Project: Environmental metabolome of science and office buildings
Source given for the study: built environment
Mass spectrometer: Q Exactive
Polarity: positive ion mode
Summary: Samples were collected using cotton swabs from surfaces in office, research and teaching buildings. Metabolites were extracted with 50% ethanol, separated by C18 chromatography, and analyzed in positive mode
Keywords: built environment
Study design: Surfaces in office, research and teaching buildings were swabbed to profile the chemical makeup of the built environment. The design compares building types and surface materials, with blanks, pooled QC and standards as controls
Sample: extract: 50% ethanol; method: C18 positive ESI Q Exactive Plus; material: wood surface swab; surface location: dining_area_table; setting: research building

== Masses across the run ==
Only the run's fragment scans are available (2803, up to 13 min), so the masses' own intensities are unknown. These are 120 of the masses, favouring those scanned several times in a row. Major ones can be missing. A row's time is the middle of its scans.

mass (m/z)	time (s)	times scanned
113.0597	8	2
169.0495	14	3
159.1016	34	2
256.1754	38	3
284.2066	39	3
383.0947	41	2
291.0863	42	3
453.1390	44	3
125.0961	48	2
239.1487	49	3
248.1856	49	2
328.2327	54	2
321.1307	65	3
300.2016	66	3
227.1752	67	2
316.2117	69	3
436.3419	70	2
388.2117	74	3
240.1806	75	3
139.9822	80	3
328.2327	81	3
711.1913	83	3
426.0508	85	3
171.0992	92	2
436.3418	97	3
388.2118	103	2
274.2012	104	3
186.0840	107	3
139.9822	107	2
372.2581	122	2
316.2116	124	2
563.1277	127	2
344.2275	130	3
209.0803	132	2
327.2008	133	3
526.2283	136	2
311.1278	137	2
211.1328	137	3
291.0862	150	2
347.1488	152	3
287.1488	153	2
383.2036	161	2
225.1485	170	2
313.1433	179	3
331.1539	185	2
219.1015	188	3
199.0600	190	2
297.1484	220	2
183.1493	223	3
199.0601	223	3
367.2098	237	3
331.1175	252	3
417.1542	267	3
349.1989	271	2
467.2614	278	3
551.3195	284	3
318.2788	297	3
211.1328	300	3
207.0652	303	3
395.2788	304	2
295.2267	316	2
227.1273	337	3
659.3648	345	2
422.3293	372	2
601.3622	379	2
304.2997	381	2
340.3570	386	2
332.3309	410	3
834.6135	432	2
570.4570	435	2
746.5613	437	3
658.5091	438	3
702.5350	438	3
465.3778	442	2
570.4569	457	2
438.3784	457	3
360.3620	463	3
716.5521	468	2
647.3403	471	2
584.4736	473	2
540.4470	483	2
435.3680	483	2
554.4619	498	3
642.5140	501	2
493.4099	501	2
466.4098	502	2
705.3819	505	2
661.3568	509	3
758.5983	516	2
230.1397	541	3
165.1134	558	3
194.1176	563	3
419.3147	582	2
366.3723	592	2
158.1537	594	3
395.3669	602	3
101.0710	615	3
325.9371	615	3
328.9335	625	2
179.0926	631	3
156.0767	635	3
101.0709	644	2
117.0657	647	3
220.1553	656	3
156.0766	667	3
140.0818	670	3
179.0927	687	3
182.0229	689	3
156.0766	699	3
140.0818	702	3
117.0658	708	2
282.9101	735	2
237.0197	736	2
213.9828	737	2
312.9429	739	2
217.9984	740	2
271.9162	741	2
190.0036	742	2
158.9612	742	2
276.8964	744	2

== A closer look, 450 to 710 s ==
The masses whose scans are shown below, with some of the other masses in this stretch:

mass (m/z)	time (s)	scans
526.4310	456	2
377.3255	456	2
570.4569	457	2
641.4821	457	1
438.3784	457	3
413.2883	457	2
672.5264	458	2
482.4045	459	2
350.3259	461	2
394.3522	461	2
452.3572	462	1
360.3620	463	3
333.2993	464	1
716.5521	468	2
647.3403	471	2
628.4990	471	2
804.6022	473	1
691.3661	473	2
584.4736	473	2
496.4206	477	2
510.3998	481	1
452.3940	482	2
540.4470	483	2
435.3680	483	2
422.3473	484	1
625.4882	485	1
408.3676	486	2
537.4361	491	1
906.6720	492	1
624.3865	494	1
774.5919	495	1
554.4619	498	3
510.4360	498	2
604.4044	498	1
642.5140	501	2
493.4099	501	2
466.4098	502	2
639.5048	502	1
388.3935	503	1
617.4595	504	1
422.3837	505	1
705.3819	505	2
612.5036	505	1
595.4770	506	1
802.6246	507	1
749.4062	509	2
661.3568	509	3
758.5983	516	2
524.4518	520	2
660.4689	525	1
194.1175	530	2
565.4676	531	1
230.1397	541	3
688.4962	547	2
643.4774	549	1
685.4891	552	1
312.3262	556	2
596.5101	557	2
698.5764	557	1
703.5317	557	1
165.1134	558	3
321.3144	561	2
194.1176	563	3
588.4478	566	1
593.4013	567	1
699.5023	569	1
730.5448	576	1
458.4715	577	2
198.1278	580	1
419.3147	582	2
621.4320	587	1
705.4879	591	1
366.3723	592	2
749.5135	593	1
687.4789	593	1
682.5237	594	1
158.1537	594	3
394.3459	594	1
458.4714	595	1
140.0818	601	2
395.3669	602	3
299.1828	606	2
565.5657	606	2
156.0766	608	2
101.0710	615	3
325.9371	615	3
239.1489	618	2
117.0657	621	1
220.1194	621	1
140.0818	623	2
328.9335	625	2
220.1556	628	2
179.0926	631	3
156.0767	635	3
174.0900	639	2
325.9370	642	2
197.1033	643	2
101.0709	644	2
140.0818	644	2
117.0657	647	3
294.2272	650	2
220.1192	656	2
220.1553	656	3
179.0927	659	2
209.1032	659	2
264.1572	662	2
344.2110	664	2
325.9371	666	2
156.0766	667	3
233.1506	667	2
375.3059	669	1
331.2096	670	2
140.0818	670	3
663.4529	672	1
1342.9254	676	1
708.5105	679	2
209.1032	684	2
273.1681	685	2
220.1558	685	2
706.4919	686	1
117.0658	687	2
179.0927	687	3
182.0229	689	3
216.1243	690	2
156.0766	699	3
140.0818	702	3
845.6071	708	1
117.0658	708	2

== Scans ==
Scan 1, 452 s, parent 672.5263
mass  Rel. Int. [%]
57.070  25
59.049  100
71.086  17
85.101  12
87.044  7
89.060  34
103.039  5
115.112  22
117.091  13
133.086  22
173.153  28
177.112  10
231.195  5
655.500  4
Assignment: Likely formula C34H70O11 ([M+NH4]+, ion C34H74NO11+). (p = 0.97). Class: Organooxygen compounds.
Peak assignments:
- 57.070 C4H9+
- 59.049 C3H7O+
- 71.086 C5H11+
- 85.101 C6H13+
- 87.044 C4H7O2+
- 89.060 C4H9O2+
- 103.039 C4H7O3+
- 115.112 C7H15O+
- 117.091 C6H13O2+
- 133.086 C6H13O3+
- 173.153 C10H21O2+
- 177.112 C8H17O4+
- 231.195 C13H27O3+
- 655.500 C34H71O11+ (NH3 lost)
Candidates for C34H70O11 [M+NH4]+, with the chance of each:
- CCCCOC(C)COC(C)COC(C)COC(C)COC(C)COC(C)COC(C)COC(C)COC(C)COC(C)CO: 0.20
- CCCCOCC(C)OCC(C)OCC(C)OCC(C)OCC(C)OCC(C)OCC(C)OCC(C)OCC(C)OCC(C)O (in silico): 0.18
- none of these: 0.62

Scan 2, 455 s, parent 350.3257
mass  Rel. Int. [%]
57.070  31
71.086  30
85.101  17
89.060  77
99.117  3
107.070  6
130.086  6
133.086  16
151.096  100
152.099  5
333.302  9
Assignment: [M+NH4]+ of C19H40O4; a weak lead is 2-[2-(2-tridecoxyethoxy)ethoxy]ethanol, CCCCCCCCCCCCCOCCOCCOCCO or something close to it. (p = 0.59). Class: Organooxygen compounds.
Peak assignments:
- 57.070 C4H9+
- 71.086 C5H11+
- 85.101 C6H13+
- 107.070 C4H11O3+
- 151.096 C6H15O4+

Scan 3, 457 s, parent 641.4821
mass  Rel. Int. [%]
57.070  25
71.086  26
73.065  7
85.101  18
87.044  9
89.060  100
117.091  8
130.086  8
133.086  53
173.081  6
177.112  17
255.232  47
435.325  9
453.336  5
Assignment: Likely formula C33H68O11 ([M+H]+, ion C33H69O11+). (p = 0.95). Class: Organooxygen compounds.
Peak assignments:
- 57.070 C4H9+
- 71.086 C5H11+
- 73.065 C4H9O+
- 85.101 C6H13+
- 87.044 C4H7O2+
- 89.060 C4H9O2+
- 117.091 C6H13O2+
- 133.086 C6H13O3+
- 173.081 C8H13O4+
- 177.112 C8H17O4+
- 255.232 C16H31O2+

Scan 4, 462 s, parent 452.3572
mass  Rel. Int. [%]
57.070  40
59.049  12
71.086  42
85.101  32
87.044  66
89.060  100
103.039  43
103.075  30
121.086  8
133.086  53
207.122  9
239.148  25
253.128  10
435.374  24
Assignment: Likely formula C23H46O7 ([M+NH4]+, ion C23H50NO7+). (p = 0.95). Class: Carboxylic acids and derivatives.
Peak assignments:
- 57.070 C4H9+
- 59.049 C3H7O+
- 71.086 C5H11+
- 85.101 C6H13+
- 87.044 C4H7O2+
- 89.060 C4H9O2+
- 103.039 C4H7O3+
- 103.075 C5H11O2+
- 121.086 C5H13O3+
- 133.086 C6H13O3+
- 207.122 C9H19O5+
- 239.148 C10H23O6+
- 253.128 C10H21O7+

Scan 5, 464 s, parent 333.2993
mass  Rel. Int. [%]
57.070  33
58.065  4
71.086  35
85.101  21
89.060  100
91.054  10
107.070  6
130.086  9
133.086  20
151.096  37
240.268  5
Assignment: Elutes with scan 2, and the two masses fit one molecule, C19H40O4, as [M+NH4]+ there and [M+H]+ here. The ion is then C19H41O4+.
Peak assignments:
- 57.070 C4H9+
- 71.086 C5H11+
- 85.101 C6H13+
- 91.054 C7H7+
- 107.070 C4H11O3+
- 151.096 C6H15O4+

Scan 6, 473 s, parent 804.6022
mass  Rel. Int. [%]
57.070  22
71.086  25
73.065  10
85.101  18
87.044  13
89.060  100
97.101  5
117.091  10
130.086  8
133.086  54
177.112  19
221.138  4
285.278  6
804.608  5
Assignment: Likely formula C40H82O14 ([M+NH4]+, ion C40H86NO14+). (p = 0.91). Class: Organooxygen compounds.
Peak assignments:
- 57.070 C4H9+
- 71.086 C5H11+
- 73.065 C4H9O+
- 85.101 C6H13+
- 87.044 C4H7O2+
- 89.060 C4H9O2+
- 97.101 C7H13+
- 117.091 C6H13O2+
- 133.086 C6H13O3+
- 177.112 C8H17O4+
- 221.138 C10H21O5+
- 285.278 C18H37O2+
- 804.608 C40H86NO14+ precursor
Candidates for C40H82O14 [M+NH4]+, with the chance of each:
- CCCCCCCCCCCCCCOCCOCCOCCOCCOCCOCCOCCOCCOCCOCCOCCOCCOCCO: 0.49
- none of these: 0.51

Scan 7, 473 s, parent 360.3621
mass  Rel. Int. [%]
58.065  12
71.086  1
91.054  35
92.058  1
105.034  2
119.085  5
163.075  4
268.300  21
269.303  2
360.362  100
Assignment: Composition C25H46N+; not identified further. (p = 1.00). Class: Benzene and substituted derivatives.
Peak assignments:
- 58.065 C3H8N+
- 71.086 C5H11+
- 91.054 C7H7+
- 119.085 C9H11+
- 268.300 C18H38N+ (C7H8 lost)
- 360.362 C25H46N+ precursor

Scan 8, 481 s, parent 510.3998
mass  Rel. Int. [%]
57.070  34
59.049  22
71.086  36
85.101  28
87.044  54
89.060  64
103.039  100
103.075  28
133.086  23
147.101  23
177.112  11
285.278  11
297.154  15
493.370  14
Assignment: Likely formula C26H52O8 ([M+NH4]+, ion C26H56NO8+). (p = 0.92).
Peak assignments:
- 57.070 C4H9+
- 59.049 C3H7O+
- 71.086 C5H11+
- 85.101 C6H13+
- 87.044 C4H7O2+
- 89.060 C4H9O2+
- 103.039 C4H7O3+
- 103.075 C5H11O2+
- 133.086 C6H13O3+
- 147.101 C7H15O3+
- 177.112 C8H17O4+
- 285.278 C18H37O2+
- 297.154 C12H25O8+
Candidates for C26H52O8 [M+NH4]+, with the chance of each:
- CCCCCCCCCCCCCCOCCOCCOCCOCCOCCOCC(=O)O: 0.13
- none of these: 0.87

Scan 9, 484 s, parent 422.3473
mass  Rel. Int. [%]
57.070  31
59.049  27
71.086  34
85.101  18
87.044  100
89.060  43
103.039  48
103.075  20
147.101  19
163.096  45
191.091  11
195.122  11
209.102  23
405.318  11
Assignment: Likely formula C22H44O6 ([M+NH4]+, ion C22H48NO6+). (p = 0.92).
Peak assignments:
- 57.070 C4H9+
- 59.049 C3H7O+
- 71.086 C5H11+
- 85.101 C6H13+
- 87.044 C4H7O2+
- 103.039 C4H7O3+
- 103.075 C5H11O2+
- 147.101 C7H15O3+
- 163.096 C7H15O4+
- 191.091 C8H15O5+
- 195.122 C8H19O5+
- 209.102 C8H17O6+

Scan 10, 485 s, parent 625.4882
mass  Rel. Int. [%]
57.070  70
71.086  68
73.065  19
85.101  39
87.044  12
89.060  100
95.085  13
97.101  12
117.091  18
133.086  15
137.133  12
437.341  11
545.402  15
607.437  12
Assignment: Likely formula C33H68O10 ([M+H]+, ion C33H69O10+). (p = 0.92). Class: Organooxygen compounds.
Peak assignments:
- 57.070 C4H9+
- 71.086 C5H11+
- 73.065 C4H9O+
- 85.101 C6H13+
- 87.044 C4H7O2+
- 89.060 C4H9O2+
- 95.085 C7H11+
- 97.101 C7H13+
- 117.091 C6H13O2+
- 133.086 C6H13O3+
- 137.133 C10H17+

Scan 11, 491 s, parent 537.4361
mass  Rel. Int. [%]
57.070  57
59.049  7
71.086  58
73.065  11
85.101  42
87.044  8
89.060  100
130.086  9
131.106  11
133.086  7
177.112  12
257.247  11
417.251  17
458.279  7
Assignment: Likely formula C29H60O8 ([M+H]+, ion C29H61O8+). (p = 0.95). Class: Organooxygen compounds.
Peak assignments:
- 57.070 C4H9+
- 59.049 C3H7O+
- 71.086 C5H11+
- 73.065 C4H9O+
- 85.101 C6H13+
- 87.044 C4H7O2+
- 131.106 C7H15O2+
- 257.247 C16H33O2+
Candidates for C29H60O8 [M+H]+, with the chance of each:
- CCCCCCCCCCCCCCCOCCOCCOCCOCCOCCOCCOCCO: 0.47
- CC(C)CCCC(C)CCCC(C)CCOCCOCCOCCOCCOCCOCCOCCO: 0.04
- none of these: 0.49

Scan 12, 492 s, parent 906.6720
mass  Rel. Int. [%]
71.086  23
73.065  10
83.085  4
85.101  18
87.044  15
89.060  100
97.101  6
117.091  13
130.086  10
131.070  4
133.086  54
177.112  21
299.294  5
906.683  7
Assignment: Likely formula C45H92O16 ([M+NH4]+, ion C45H96NO16+). (p = 0.92).
Peak assignments:
- 71.086 C5H11+
- 73.065 C4H9O+
- 83.085 C6H11+
- 85.101 C6H13+
- 87.044 C4H7O2+
- 89.060 C4H9O2+
- 97.101 C7H13+
- 117.091 C6H13O2+
- 131.070 C6H11O3+
- 133.086 C6H13O3+
- 177.112 C8H17O4+
- 299.294 C19H39O2+
Candidates for C45H92O16 [M+NH4]+, with the chance of each:
- CCCCCCCCCCCCCCCOCCOCCOCCOCCOCCOCCOCCOCCOCCOCCOCCOCCOCCOCCOCCO: 0.22
- none of these: 0.78

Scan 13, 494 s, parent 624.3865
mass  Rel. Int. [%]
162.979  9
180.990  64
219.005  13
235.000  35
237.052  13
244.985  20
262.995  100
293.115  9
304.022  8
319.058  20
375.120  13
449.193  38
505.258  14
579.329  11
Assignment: Best ion formula, uncertain: C30H59NO10P+. (p = 0.67).
Peak assignments:
- 162.979 C4H4O5P+
- 180.990 C4H6O6P+
- 219.005 C7H8O6P+
- 235.000 C7H8O7P+
- 237.052 C8H14O6P+
- 244.985 C8H6O7P+
- 262.995 C8H8O8P+
- 293.115 C12H22O6P+
- 319.058 C12H16O8P+
- 579.329 C28H52O10P+ (C2H7N lost)

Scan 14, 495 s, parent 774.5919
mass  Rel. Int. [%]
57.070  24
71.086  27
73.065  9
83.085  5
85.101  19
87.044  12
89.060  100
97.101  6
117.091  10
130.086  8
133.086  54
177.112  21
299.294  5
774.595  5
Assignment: Likely formula C39H80O13 ([M+NH4]+, ion C39H84NO13+). (p = 0.96). Class: Organooxygen compounds.
Peak assignments:
- 57.070 C4H9+
- 71.086 C5H11+
- 73.065 C4H9O+
- 83.085 C6H11+
- 85.101 C6H13+
- 87.044 C4H7O2+
- 89.060 C4H9O2+
- 97.101 C7H13+
- 117.091 C6H13O2+
- 133.086 C6H13O3+
- 177.112 C8H17O4+
- 299.294 C19H39O2+
- 774.595 C39H84NO13+ precursor
Candidates for C39H80O13 [M+NH4]+, with the chance of each:
- CCCCCCCCCCCCCCCOCCOCCOCCOCCOCCOCCOCCOCCOCCOCCOCCOCCO: 0.49
- none of these: 0.51

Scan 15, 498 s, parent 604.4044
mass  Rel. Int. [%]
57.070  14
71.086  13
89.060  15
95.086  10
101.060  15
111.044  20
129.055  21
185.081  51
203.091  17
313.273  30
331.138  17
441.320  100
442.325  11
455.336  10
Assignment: Best ion formula, uncertain: C31H58NO10+.
Peak assignments:
- 57.070 C4H9+
- 71.086 C5H11+
- 89.060 C4H9O2+
- 95.086 C7H11+
- 101.060 C5H9O2+
- 111.044 C6H7O2+
- 129.055 C6H9O3+
- 185.081 C9H13O4+
- 203.091 C9H15O5+
- 313.273 C19H37O3+
- 331.138 C15H23O8+
- 441.320 C25H45O6+
- 455.336 C26H47O6+

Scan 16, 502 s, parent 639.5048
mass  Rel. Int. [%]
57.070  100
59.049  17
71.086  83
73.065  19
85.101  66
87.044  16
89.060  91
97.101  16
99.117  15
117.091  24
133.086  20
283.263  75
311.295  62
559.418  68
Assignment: Likely formula C34H70O10 ([M+H]+, ion C34H71O10+). (p = 0.95). Class: Organooxygen compounds.
Peak assignments:
- 57.070 C4H9+
- 59.049 C3H7O+
- 71.086 C5H11+
- 73.065 C4H9O+
- 85.101 C6H13+
- 87.044 C4H7O2+
- 97.101 C7H13+
- 99.117 C7H15+
- 117.091 C6H13O2+
- 283.263 C18H35O2+
- 311.295 C20H39O2+
Candidates for C34H70O10 [M+H]+, with the chance of each:
- CCCCCCCCCCCCOCC(C)OCC(C)OCC(C)OCC(C)OCCOCCOCCOCCOCCO: 0.10
- CCCCCCCCCCCCCCCCOCCOCCOCCOCCOCCOCCOCCOCCOCCO: 0.04
- none of these: 0.86

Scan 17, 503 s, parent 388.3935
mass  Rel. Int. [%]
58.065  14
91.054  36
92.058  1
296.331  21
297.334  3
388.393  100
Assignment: Composition C27H50N+; not identified further. (p = 1.00). Class: Benzene and substituted derivatives.
Peak assignments:
- 58.065 C3H8N+
- 91.054 C7H7+
- 296.331 C20H42N+ (C7H8 lost)
- 388.393 C27H50N+ precursor

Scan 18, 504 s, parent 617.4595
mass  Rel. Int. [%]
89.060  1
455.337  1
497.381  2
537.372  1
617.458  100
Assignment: Likely formula C32H66O9 ([M+Na]+, ion C32H66NaO9+). (p = 0.92). Class: Organooxygen compounds. This ion alone may not settle the call.
Peak assignments:
- 497.381 C27H54NaO6+
- 617.458 C32H66NaO9+ precursor

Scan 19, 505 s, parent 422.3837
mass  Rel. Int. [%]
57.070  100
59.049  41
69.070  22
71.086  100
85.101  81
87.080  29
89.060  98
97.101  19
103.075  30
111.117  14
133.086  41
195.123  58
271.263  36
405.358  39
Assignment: Likely formula C23H48O5 ([M+NH4]+, ion C23H52NO5+). (p = 0.91). Class: Organooxygen compounds.
Peak assignments:
- 57.070 C4H9+
- 59.049 C3H7O+
- 69.070 C5H9+
- 71.086 C5H11+
- 85.101 C6H13+
- 87.080 C5H11O+
- 97.101 C7H13+
- 103.075 C5H11O2+
- 111.117 C8H15+
- 195.123 C8H19O5+
- 405.358 C23H49O5+ (NH3 lost)

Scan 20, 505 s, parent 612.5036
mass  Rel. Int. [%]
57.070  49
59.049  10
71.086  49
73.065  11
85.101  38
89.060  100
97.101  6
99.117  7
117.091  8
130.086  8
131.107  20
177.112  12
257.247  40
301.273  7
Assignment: Appears at about the same time as scan 18, and together they fit one molecule, C32H66O9, as [M+Na]+ there and [M+NH4]+ here. [M+NH4]+ of C32H66O9; a weak lead is CCCCCCCCCCCCOCCOCCOCCOCCOCCOCCOCCOCCOCCCC or something close to it. (p = 0.62). Class: Organooxygen compounds.
Peak assignments:
- 57.070 C4H9+
- 59.049 C3H7O+
- 71.086 C5H11+
- 73.065 C4H9O+
- 85.101 C6H13+
- 97.101 C7H13+
- 99.117 C7H15+
- 117.091 C6H13O2+
- 131.107 C7H15O2+
- 257.247 C16H33O2+
- 301.273 C18H37O3+

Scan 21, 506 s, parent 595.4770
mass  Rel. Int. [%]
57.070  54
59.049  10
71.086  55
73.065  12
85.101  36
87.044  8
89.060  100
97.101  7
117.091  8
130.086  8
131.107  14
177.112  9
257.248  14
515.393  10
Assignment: Elutes with scan 20, and the two masses fit one molecule, C32H66O9, as [M+NH4]+ there and [M+H]+ here. The ion is then C32H67O9+.
Peak assignments:
- 57.070 C4H9+
- 59.049 C3H7O+
- 71.086 C5H11+
- 73.065 C4H9O+
- 85.101 C6H13+
- 87.044 C4H7O2+
- 97.101 C7H13+
- 117.091 C6H13O2+
- 131.107 C7H15O2+
- 257.248 C16H33O2+
- 515.393 C29H55O7+
Candidates for C32H66O9 [M+H]+, with the chance of each:
- CCCCCCCCCCCCCCCCOCCOCCOCCOCCOCCOCCOCCOCCO: 0.49
- none of these: 0.51

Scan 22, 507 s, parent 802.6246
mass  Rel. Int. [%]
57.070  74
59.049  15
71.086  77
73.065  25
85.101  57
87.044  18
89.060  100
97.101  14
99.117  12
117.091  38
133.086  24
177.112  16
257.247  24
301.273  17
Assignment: Likely formula C41H84O13 ([M+NH4]+, ion C41H88NO13+). (p = 0.91). Class: Organooxygen compounds.
Peak assignments:
- 57.070 C4H9+
- 59.049 C3H7O+
- 71.086 C5H11+
- 73.065 C4H9O+
- 85.101 C6H13+
- 87.044 C4H7O2+
- 89.060 C4H9O2+
- 97.101 C7H13+
- 99.117 C7H15+
- 117.091 C6H13O2+
- 133.086 C6H13O3+
- 177.112 C8H17O4+
- 257.247 C16H33O2+
- 301.273 C18H37O3+
Candidates for C41H84O13 [M+NH4]+, with the chance of each:
- CCCCCCCCCCCCOCC(C)OCC(C)OCC(C)OCC(C)OCC(C)OCCOCCOCCOCCOCCOCCOCCO (in silico): 0.14
- none of these: 0.86

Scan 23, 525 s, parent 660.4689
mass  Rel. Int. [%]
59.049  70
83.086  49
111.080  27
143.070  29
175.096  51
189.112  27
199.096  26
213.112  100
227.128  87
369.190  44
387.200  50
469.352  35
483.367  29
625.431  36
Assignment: Best ion formula, uncertain: C35H66NO10+.
Peak assignments:
- 59.049 C3H7O+
- 83.086 C6H11+
- 111.080 C7H11O+
- 143.070 C7H11O3+
- 175.096 C8H15O4+
- 189.112 C9H17O4+
- 199.096 C10H15O4+
- 213.112 C11H17O4+
- 227.128 C12H19O4+
- 387.200 C19H31O8+
- 469.352 C27H49O6+
- 483.367 C28H51O6+
- 625.431 C35H61O9+ (H2O + NH3 lost)

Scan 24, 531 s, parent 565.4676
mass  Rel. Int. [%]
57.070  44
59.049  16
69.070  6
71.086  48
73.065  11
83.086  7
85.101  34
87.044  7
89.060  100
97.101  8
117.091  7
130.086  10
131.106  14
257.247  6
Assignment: Likely formula C31H64O8 ([M+H]+, ion C31H65O8+). (p = 0.94). Class: Organooxygen compounds.
Peak assignments:
- 57.070 C4H9+
- 59.049 C3H7O+
- 69.070 C5H9+
- 71.086 C5H11+
- 73.065 C4H9O+
- 83.086 C6H11+
- 85.101 C6H13+
- 87.044 C4H7O2+
- 97.101 C7H13+
- 117.091 C6H13O2+
- 131.106 C7H15O2+
- 257.247 C16H33O2+
Candidates for C31H64O8 [M+H]+, with the chance of each:
- CCCCCCCCCCCCCOCC(C)OCC(C)OCC(C)OCC(C)OCCOCCOCCO: 0.22
- CCCCCCCCCCCCOCC(C)OCC(C)OCC(C)OCC(C)OCC(C)OCCOCCO: 0.09
- CCCCCCCCCCCCCCOCC(C)OCC(C)OCC(C)OCCOCCOCCOCCO: 0.04
- CCCCCCCCCCCCCCCOCC(C)OCC(C)OCCOCCOCCOCCOCCO: 0.03
- none of these: 0.62

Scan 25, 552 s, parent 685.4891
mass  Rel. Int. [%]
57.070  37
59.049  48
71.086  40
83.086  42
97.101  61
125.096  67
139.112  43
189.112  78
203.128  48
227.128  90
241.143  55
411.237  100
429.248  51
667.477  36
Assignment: Best ion formula, uncertain: C38H69O10+. This ion alone may not settle the call. (p = 0.72).
Peak assignments:
- 57.070 C4H9+
- 59.049 C3H7O+
- 71.086 C5H11+
- 83.086 C6H11+
- 97.101 C7H13+
- 125.096 C8H13O+
- 139.112 C9H15O+
- 189.112 C9H17O4+
- 203.128 C10H19O4+
- 227.128 C12H19O4+
- 241.143 C13H21O4+
- 411.237 C22H35O7+
- 429.248 C22H37O8+
- 667.477 C38H67O9+ (H2O lost)

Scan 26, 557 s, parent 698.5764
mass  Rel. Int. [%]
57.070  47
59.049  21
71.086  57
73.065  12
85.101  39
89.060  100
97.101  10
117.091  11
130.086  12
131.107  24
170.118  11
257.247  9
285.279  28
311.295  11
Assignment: [M+NH4]+ of C37H76O10; a weak lead is CCCCCCCCCCCCCCOCC(C)OCC(C)OCC(C)OCC(C)OCC(C)OCCOCCOCCOCCO or something close to it. (p = 0.52). Class: Organooxygen compounds.
Peak assignments:
- 57.070 C4H9+
- 59.049 C3H7O+
- 71.086 C5H11+
- 73.065 C4H9O+
- 85.101 C6H13+
- 97.101 C7H13+
- 117.091 C6H13O2+
- 131.107 C7H15O2+
- 170.118 C9H16NO2+
- 257.247 C16H33O2+
- 285.279 C18H37O2+
- 311.295 C20H39O2+

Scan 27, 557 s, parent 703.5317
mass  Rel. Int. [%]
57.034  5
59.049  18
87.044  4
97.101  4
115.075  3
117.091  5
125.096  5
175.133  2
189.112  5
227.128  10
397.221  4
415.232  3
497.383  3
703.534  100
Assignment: Appears at about the same time as scan 26, and together they fit one molecule, C37H76O10, as [M+NH4]+ there and [M+Na]+ here. [M+Na]+ of C37H76O10; a weak lead is CCCCCCCCCCCCCCOCC(C)OCC(C)OCC(C)OCC(C)OCC(C)OCCOCCOCCOCCO or something close to it. (p = 0.52). Class: Organooxygen compounds. This ion alone may not settle the call.
Peak assignments:
- 57.034 C3H5O+
- 59.049 C3H7O+
- 87.044 C4H7O2+
- 97.101 C7H13+
- 115.075 C6H11O2+
- 117.091 C6H13O2+
- 125.096 C8H13O+
- 175.133 C9H19O3+
- 189.112 C9H17O4+
- 227.128 C12H19O4+
- 703.534 C37H76NaO10+ precursor

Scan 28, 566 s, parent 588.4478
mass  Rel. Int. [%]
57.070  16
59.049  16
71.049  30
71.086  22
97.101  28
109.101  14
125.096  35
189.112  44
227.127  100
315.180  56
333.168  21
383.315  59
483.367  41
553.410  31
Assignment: Best ion formula, uncertain: C32H62NO8+.
Peak assignments:
- 57.070 C4H9+
- 59.049 C3H7O+
- 71.049 C4H7O+
- 71.086 C5H11+
- 97.101 C7H13+
- 109.101 C8H13+
- 125.096 C8H13O+
- 189.112 C9H17O4+
- 227.127 C12H19O4+
- 315.180 C16H27O6+
- 383.315 C23H43O4+
- 483.367 C28H51O6+
- 553.410 C32H57O7+ (H2O + NH3 lost)

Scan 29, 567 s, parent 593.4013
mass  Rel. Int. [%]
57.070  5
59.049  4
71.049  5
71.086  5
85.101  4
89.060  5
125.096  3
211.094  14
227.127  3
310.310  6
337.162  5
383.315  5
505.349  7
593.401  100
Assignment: Best ion formula, uncertain: C32H58NaO8+.
Peak assignments:
- 57.070 C4H9+
- 59.049 C3H7O+
- 71.049 C4H7O+
- 71.086 C5H11+
- 85.101 C6H13+
- 125.096 C8H13O+
- 211.094 C9H16NaO4+
- 227.127 C12H19O4+
- 337.162 C16H26NaO6+
- 383.315 C23H43O4+
- 505.349 C28H50NaO6+ (C4H8O2 lost)
- 593.401 C32H58NaO8+ precursor

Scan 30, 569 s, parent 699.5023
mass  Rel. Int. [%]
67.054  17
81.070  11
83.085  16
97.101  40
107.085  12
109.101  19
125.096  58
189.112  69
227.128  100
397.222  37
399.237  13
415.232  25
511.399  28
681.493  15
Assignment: Best ion formula, uncertain: C39H71O10+.
Peak assignments:
- 67.054 C5H7+
- 81.070 C6H9+
- 83.085 C6H11+
- 97.101 C7H13+
- 107.085 C8H11+
- 109.101 C8H13+
- 125.096 C8H13O+
- 189.112 C9H17O4+
- 227.128 C12H19O4+
- 397.222 C21H33O7+
- 399.237 C21H35O7+
- 415.232 C21H35O8+
- 511.399 C30H55O6+
- 681.493 C39H69O9+ (H2O lost)

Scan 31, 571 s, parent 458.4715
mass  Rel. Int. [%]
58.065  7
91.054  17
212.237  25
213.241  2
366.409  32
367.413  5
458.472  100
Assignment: Likely benzyl-didodecyl-methylazanium, CCCCCCCCCCCC[N+](C)(CCCCCCCCCCCC)Cc1ccccc1 or a close isomer (C32H60N, [M]+). (p = 0.76). Class: Benzene and substituted derivatives.
Peak assignments:
- 58.065 C3H8N+
- 91.054 C7H7+
- 212.237 C14H30N+
- 366.409 C25H52N+ (C7H8 lost)
- 458.472 C32H60N+ precursor

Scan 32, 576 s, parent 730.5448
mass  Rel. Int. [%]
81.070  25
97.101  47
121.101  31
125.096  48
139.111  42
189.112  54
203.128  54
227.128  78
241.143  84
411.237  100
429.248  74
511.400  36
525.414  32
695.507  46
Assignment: Mass differences fit H2O + NH3 to 695.507. Fragments with one fitting formula: 139.111 C9H15O+, 125.096 C8H13O+, 121.101 C9H13+, 97.101 C7H13+, 81.070 C6H9+. Tentative formulas, best first: C40H76NO10+ 0.46.

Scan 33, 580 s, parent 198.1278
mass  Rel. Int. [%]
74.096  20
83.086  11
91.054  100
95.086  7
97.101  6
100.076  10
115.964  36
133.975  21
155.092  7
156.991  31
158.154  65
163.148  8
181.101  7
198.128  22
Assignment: Composition C14H16N+; not identified further.

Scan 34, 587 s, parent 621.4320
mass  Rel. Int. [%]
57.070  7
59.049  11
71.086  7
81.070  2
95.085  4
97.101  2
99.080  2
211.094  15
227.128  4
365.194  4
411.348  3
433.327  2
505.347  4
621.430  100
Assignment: Best ion formula, uncertain: C34H62NaO8+.
Peak assignments:
- 57.070 C4H9+
- 59.049 C3H7O+
- 71.086 C5H11+
- 81.070 C6H9+
- 95.085 C7H11+
- 97.101 C7H13+
- 99.080 C6H11O+
- 211.094 C9H16NaO4+
- 227.128 C12H19O4+
- 365.194 C18H30NaO6+
- 411.348 C25H47O4+
- 621.430 C34H62NaO8+ precursor

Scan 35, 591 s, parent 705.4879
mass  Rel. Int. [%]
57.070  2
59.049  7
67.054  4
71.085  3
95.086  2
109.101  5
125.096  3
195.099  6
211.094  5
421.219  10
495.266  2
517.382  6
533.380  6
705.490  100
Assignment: Fragments with one fitting formula: 125.096 C8H13O+, 109.101 C8H13+, 95.086 C7H11+, 71.085 C5H11+, 67.054 C5H7+, 59.049 C3H7O+, 57.070 C4H9+.

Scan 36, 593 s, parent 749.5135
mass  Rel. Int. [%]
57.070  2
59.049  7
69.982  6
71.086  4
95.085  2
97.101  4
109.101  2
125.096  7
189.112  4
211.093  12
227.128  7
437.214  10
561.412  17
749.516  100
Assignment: Fragments with one fitting formula: 125.096 C8H13O+, 109.101 C8H13+, 97.101 C7H13+, 95.085 C7H11+, 71.086 C5H11+, 59.049 C3H7O+, 57.070 C4H9+.

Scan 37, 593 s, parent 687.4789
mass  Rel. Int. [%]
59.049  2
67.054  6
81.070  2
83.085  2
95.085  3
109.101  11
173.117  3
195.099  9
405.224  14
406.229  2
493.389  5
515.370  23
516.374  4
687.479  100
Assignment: Best ion formula, uncertain: C39H68NaO8+.
Peak assignments:
- 59.049 C3H7O+
- 67.054 C5H7+
- 81.070 C6H9+
- 83.085 C6H11+
- 95.085 C7H11+
- 109.101 C8H13+
- 173.117 C9H17O3+
- 195.099 C9H16NaO3+
- 405.224 C21H34NaO6+
- 493.389 C30H53O5+
- 515.370 C30H52NaO5+
- 687.479 C39H68NaO8+ precursor

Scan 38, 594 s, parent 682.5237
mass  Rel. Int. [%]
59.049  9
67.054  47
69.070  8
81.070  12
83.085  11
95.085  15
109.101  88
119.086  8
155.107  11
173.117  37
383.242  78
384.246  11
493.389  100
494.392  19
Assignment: Best ion formula, uncertain: C39H72NO8+.
Peak assignments:
- 59.049 C3H7O+
- 67.054 C5H7+
- 69.070 C5H9+
- 81.070 C6H9+
- 83.085 C6H11+
- 95.085 C7H11+
- 109.101 C8H13+
- 119.086 C9H11+
- 155.107 C9H15O2+
- 173.117 C9H17O3+
- 383.242 C21H35O6+
- 493.389 C30H53O5+

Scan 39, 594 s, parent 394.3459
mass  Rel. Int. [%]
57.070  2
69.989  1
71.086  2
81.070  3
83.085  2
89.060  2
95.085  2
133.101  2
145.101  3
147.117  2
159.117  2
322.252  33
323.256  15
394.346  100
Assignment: [M+H]+ of C28H43N; best candidate, uncertain: DODPA, CC(C)(C)CC(C)(C)c1ccc(Nc2ccc(C(C)(C)CC(C)(C)C)cc2)cc1. This scan alone may not settle the call. (p = 0.54).
Peak assignments:
- 57.070 C4H9+
- 71.086 C5H11+
- 81.070 C6H9+
- 83.085 C6H11+
- 95.085 C7H11+
- 133.101 C10H13+
- 145.101 C11H13+
- 147.117 C11H15+
- 159.117 C12H15+
- 322.252 C23H32N+ (C5H12 lost)
- 394.346 C28H44N+ precursor
Candidates for C28H43N [M+H]+, with the chance of each:
- DODPA, CC(C)(C)CC(C)(C)c1ccc(Nc2ccc(C(C)(C)CC(C)(C)C)cc2)cc1: 0.54
- none of these: 0.46

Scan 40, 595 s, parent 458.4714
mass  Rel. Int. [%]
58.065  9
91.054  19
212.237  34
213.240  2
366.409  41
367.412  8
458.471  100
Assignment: [M]+ of C32H60N; a weak lead is benzyl-didodecyl-methylazanium, CCCCCCCCCCCC[N+](C)(CCCCCCCCCCCC)Cc1ccccc1 or something close to it. (p = 0.53). Class: Benzene and substituted derivatives.
Peak assignments:
- 58.065 C3H8N+
- 91.054 C7H7+
- 212.237 C14H30N+
- 366.409 C25H52N+ (C7H8 lost)
- 458.471 C32H60N+ precursor

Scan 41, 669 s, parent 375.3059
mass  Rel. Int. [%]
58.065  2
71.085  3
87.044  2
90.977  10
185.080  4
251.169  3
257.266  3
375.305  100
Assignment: Fragments with one fitting formula: 87.044 C4H7O2+, 71.085 C5H11+, 58.065 C3H8N+.

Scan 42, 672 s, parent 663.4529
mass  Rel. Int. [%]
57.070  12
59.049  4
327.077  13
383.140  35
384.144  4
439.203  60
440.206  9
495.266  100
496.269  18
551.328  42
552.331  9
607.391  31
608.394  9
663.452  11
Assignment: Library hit: Tris(2,4-di-tert-butylphenyl)phosphate; C42H63O4P; [M+H]+; CC(C)(C)c1cc(C(C)(C)C)ccc1OP(=O)(Oc1ccc(C(C)(C)C)cc1C(C)(C)C)Oc1ccc(C(C)(C)C)cc1C(C)(C)C. (Organic acids and derivatives / Organic phosphoric acids and derivatives).
Peak assignments:
- 327.077 C18H16O4P+
- 383.140 C22H24O4P+
- 439.203 C26H32O4P+
- 495.266 C30H40O4P+
- 551.328 C34H48O4P+
- 607.391 C38H56O4P+ (C4H8 lost)
- 663.452 C42H64O4P+ precursor

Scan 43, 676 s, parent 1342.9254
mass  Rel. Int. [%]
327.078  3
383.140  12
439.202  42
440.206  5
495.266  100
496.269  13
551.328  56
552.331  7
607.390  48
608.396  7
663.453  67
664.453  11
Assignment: Appears at about the same time as scan 42, and together they fit one molecule, C42H63O4P, as [M+H]+ there and [2M+NH4]+ here. That would make the ion C84H130NO8P2+.

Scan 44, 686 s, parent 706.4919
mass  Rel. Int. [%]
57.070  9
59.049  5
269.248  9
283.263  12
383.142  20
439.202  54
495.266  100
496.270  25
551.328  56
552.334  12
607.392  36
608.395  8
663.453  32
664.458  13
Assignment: Fragments with one fitting formula: 59.049 C3H7O+, 57.070 C4H9+. Tentative formulas, best first: C37H74NO7P2+ 0.11.

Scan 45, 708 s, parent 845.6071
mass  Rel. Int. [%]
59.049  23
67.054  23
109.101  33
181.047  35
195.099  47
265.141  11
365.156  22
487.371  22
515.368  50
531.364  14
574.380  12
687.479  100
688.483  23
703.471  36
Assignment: Fragments with one fitting formula: 109.101 C8H13+, 67.054 C5H7+, 59.049 C3H7O+.

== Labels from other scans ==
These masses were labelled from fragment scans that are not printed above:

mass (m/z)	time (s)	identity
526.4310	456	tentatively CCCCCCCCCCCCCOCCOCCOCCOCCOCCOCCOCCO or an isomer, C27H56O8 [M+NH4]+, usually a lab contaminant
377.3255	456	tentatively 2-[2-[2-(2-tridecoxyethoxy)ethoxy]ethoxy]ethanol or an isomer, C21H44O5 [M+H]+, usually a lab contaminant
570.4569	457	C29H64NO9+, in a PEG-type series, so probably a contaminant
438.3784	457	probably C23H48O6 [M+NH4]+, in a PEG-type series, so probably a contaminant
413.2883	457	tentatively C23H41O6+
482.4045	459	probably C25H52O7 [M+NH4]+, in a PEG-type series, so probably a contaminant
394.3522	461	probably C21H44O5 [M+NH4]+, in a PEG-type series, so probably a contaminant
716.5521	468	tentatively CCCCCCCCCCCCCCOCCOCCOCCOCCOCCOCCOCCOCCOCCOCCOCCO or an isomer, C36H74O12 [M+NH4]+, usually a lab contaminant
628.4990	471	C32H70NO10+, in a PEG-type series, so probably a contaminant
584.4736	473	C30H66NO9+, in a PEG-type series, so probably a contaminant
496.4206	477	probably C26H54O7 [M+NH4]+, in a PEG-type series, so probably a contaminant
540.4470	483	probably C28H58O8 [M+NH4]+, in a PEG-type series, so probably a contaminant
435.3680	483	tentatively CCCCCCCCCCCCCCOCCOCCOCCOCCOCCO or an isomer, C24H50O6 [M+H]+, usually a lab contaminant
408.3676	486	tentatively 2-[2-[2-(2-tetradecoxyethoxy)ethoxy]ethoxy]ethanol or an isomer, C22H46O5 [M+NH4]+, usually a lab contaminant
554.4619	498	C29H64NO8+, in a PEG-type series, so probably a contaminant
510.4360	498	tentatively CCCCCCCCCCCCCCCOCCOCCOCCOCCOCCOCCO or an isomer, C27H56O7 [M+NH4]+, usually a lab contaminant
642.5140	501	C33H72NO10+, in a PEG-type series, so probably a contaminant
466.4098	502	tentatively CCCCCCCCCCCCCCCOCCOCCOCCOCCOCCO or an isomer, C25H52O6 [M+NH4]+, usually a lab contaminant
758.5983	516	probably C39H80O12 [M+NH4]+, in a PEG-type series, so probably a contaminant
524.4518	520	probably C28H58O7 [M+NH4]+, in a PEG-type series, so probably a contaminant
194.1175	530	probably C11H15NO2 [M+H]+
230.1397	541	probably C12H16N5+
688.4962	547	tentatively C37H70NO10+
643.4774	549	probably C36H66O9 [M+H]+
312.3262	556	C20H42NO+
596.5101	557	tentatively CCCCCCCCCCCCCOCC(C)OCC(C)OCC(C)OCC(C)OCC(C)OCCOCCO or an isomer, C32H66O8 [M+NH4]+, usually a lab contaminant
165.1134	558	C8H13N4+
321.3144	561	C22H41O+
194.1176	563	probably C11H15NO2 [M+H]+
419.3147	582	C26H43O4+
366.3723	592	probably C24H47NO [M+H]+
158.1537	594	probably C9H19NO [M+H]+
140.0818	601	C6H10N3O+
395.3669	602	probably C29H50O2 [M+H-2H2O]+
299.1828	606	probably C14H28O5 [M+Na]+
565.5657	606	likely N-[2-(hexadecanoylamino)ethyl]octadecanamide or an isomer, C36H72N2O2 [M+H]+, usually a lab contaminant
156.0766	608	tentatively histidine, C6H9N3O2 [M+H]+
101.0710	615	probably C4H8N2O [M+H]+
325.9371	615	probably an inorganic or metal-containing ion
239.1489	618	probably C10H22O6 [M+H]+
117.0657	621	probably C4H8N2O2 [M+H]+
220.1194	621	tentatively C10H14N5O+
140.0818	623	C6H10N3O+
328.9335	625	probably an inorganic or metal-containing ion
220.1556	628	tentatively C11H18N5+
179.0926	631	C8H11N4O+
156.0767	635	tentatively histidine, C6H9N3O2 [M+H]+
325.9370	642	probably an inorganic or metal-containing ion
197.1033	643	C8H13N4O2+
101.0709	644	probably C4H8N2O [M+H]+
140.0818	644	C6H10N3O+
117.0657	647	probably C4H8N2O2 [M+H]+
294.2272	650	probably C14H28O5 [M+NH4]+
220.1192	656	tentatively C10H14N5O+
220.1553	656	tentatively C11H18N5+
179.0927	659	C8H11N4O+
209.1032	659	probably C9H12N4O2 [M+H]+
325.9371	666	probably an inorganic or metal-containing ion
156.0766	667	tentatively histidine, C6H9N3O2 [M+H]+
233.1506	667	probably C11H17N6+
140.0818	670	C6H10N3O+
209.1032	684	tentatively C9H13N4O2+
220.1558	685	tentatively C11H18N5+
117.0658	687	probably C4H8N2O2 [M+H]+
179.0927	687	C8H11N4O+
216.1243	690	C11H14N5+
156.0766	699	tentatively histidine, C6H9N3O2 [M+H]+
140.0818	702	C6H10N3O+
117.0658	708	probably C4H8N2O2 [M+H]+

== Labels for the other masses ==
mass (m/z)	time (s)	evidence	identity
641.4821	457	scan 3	probably C33H68O11 [M+H]+, in a PEG-type series, so probably a contaminant
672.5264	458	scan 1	probably C34H70O11 [M+NH4]+, in a PEG-type series, so probably a contaminant
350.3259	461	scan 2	tentatively 2-[2-(2-tridecoxyethoxy)ethoxy]ethanol or an isomer, C19H40O4 [M+NH4]+, usually a lab contaminant
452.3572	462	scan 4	probably C23H46O7 [M+NH4]+
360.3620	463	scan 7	C25H46N+
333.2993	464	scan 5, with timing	probably [M+H]+ of the molecule that gives 350.3259 (tentatively 2-[2-(2-tridecoxyethoxy)ethoxy]ethanol or an isomer), usually a lab contaminant
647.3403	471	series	probably a PEG-type polymer or detergent, in a series with steps of C2H4O
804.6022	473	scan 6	probably C40H82O14 [M+NH4]+, in a PEG-type series, so probably a contaminant
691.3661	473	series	probably a PEG-type polymer or detergent, in a series with steps of C2H4O
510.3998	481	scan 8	probably C26H52O8 [M+NH4]+, in a PEG-type series, so probably a contaminant
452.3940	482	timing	probably [M+NH4]+ of the molecule that gives 435.3680 (tentatively CCCCCCCCCCCCCCOCCOCCOCCOCCOCCO or an isomer), usually a lab contaminant
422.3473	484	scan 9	probably C22H44O6 [M+NH4]+, in a PEG-type series, so probably a contaminant
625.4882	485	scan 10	probably C33H68O10 [M+H]+
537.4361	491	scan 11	probably C29H60O8 [M+H]+
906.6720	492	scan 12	probably C45H92O16 [M+NH4]+, in a PEG-type series, so probably a contaminant
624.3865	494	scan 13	tentatively C30H59NO10P+
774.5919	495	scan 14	probably C39H80O13 [M+NH4]+, in a PEG-type series, so probably a contaminant
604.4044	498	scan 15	tentatively C31H58NO10+
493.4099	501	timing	probably [M+H]+ of the molecule that gives 510.4360 (tentatively CCCCCCCCCCCCCCCOCCOCCOCCOCCOCCOCCO or an isomer), usually a lab contaminant
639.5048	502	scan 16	probably C34H70O10 [M+H]+
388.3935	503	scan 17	C27H50N+
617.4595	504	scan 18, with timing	probably [M+Na]+ of the molecule that gives 612.5036 (tentatively CCCCCCCCCCCCOCCOCCOCCOCCOCCOCCOCCOCCOCCCC or an isomer), usually a lab contaminant
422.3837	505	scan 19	probably C23H48O5 [M+NH4]+, in a PEG-type series, so probably a contaminant
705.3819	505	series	probably a PEG-type polymer or detergent, in a series with steps of C2H4O
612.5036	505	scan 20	tentatively CCCCCCCCCCCCOCCOCCOCCOCCOCCOCCOCCOCCOCCCC or an isomer, C32H66O9 [M+NH4]+, usually a lab contaminant
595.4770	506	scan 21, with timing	probably [M+H]+ of the molecule that gives 612.5036 (tentatively CCCCCCCCCCCCOCCOCCOCCOCCOCCOCCOCCOCCOCCCC or an isomer), usually a lab contaminant
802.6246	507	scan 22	probably C41H84O13 [M+NH4]+, in a PEG-type series, so probably a contaminant
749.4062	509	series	probably a PEG-type polymer or detergent, in a series with steps of C2H4O
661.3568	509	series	probably a PEG-type polymer or detergent, in a series with steps of C2H4O
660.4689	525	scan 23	tentatively C35H66NO10+
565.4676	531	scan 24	probably C31H64O8 [M+H]+
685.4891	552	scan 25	tentatively C38H69O10+
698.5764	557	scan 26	tentatively CCCCCCCCCCCCCCOCC(C)OCC(C)OCC(C)OCC(C)OCC(C)OCCOCCOCCOCCO or an isomer, C37H76O10 [M+NH4]+, usually a lab contaminant
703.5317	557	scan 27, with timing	probably [M+Na]+ of the molecule that gives 698.5764 (C37H76O10), usually a lab contaminant
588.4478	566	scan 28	tentatively C32H62NO8+
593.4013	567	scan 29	tentatively C32H58NaO8+
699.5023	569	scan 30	tentatively C39H71O10+
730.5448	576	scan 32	unlabelled
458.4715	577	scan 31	likely benzyl-didodecyl-methylazanium or an isomer, C32H60N [M]+, usually a lab contaminant
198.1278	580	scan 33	probably C14H16N+
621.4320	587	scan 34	tentatively C34H62NaO8+
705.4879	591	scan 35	unlabelled
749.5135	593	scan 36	unlabelled
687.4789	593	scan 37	tentatively C39H68NaO8+
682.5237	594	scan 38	tentatively C39H72NO8+
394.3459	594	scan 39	tentatively DODPA, C28H43N [M+H]+, usually a lab contaminant
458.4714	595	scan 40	tentatively benzyl-didodecyl-methylazanium or an isomer, C32H60N [M]+, usually a lab contaminant
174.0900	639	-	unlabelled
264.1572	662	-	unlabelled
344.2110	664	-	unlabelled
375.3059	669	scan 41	unlabelled
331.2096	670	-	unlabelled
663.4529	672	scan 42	putatively Tris(2,4-di-tert-butylphenyl)phosphate, C42H63O4P [M+H]+, usually a lab contaminant
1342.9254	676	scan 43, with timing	probably [2M+NH4]+ of the molecule that gives 663.4529 (putatively Tris(2,4-di-tert-butylphenyl)phosphate), usually a lab contaminant
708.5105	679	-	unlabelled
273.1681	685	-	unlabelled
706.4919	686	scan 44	unlabelled
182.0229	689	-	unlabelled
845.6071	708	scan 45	unlabelled

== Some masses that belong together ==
- At 461 s, 2 masses probably come from one molecule, tentatively 2-[2-(2-tridecoxyethoxy)ethoxy]ethanol or an isomer (C19H40O4), usually a lab contaminant: 350.3259 [M+NH4]+ and 333.2993 [M+H]+.
- At 483 s, 2 masses probably come from one molecule, tentatively CCCCCCCCCCCCCCOCCOCCOCCOCCOCCO or an isomer (C24H50O6), usually a lab contaminant: 435.3680 [M+H]+ and 452.3940 [M+NH4]+.
- At 498 s, 2 masses probably come from one molecule, tentatively CCCCCCCCCCCCCCCOCCOCCOCCOCCOCCOCCO or an isomer (C27H56O7), usually a lab contaminant: 510.4360 [M+NH4]+ and 493.4099 [M+H]+.
- At 505 s, 3 masses probably come from one molecule, tentatively CCCCCCCCCCCCOCCOCCOCCOCCOCCOCCOCCOCCOCCCC or an isomer (C32H66O9), usually a lab contaminant: 612.5036 [M+NH4]+, 595.4770 [M+H]+ and 617.4595 [M+Na]+.
- At 557 s, 2 masses probably come from one molecule, tentatively CCCCCCCCCCCCCCOCC(C)OCC(C)OCC(C)OCC(C)OCC(C)OCCOCCOCCOCCO or an isomer (C37H76O10), usually a lab contaminant: 698.5764 [M+NH4]+ and 703.5317 [M+Na]+.
- At 672 s, 2 masses probably come from one molecule, putatively Tris(2,4-di-tert-butylphenyl)phosphate (C42H63O4P), usually a lab contaminant: 663.4529 [M+H]+ and 1342.9254 [2M+NH4]+.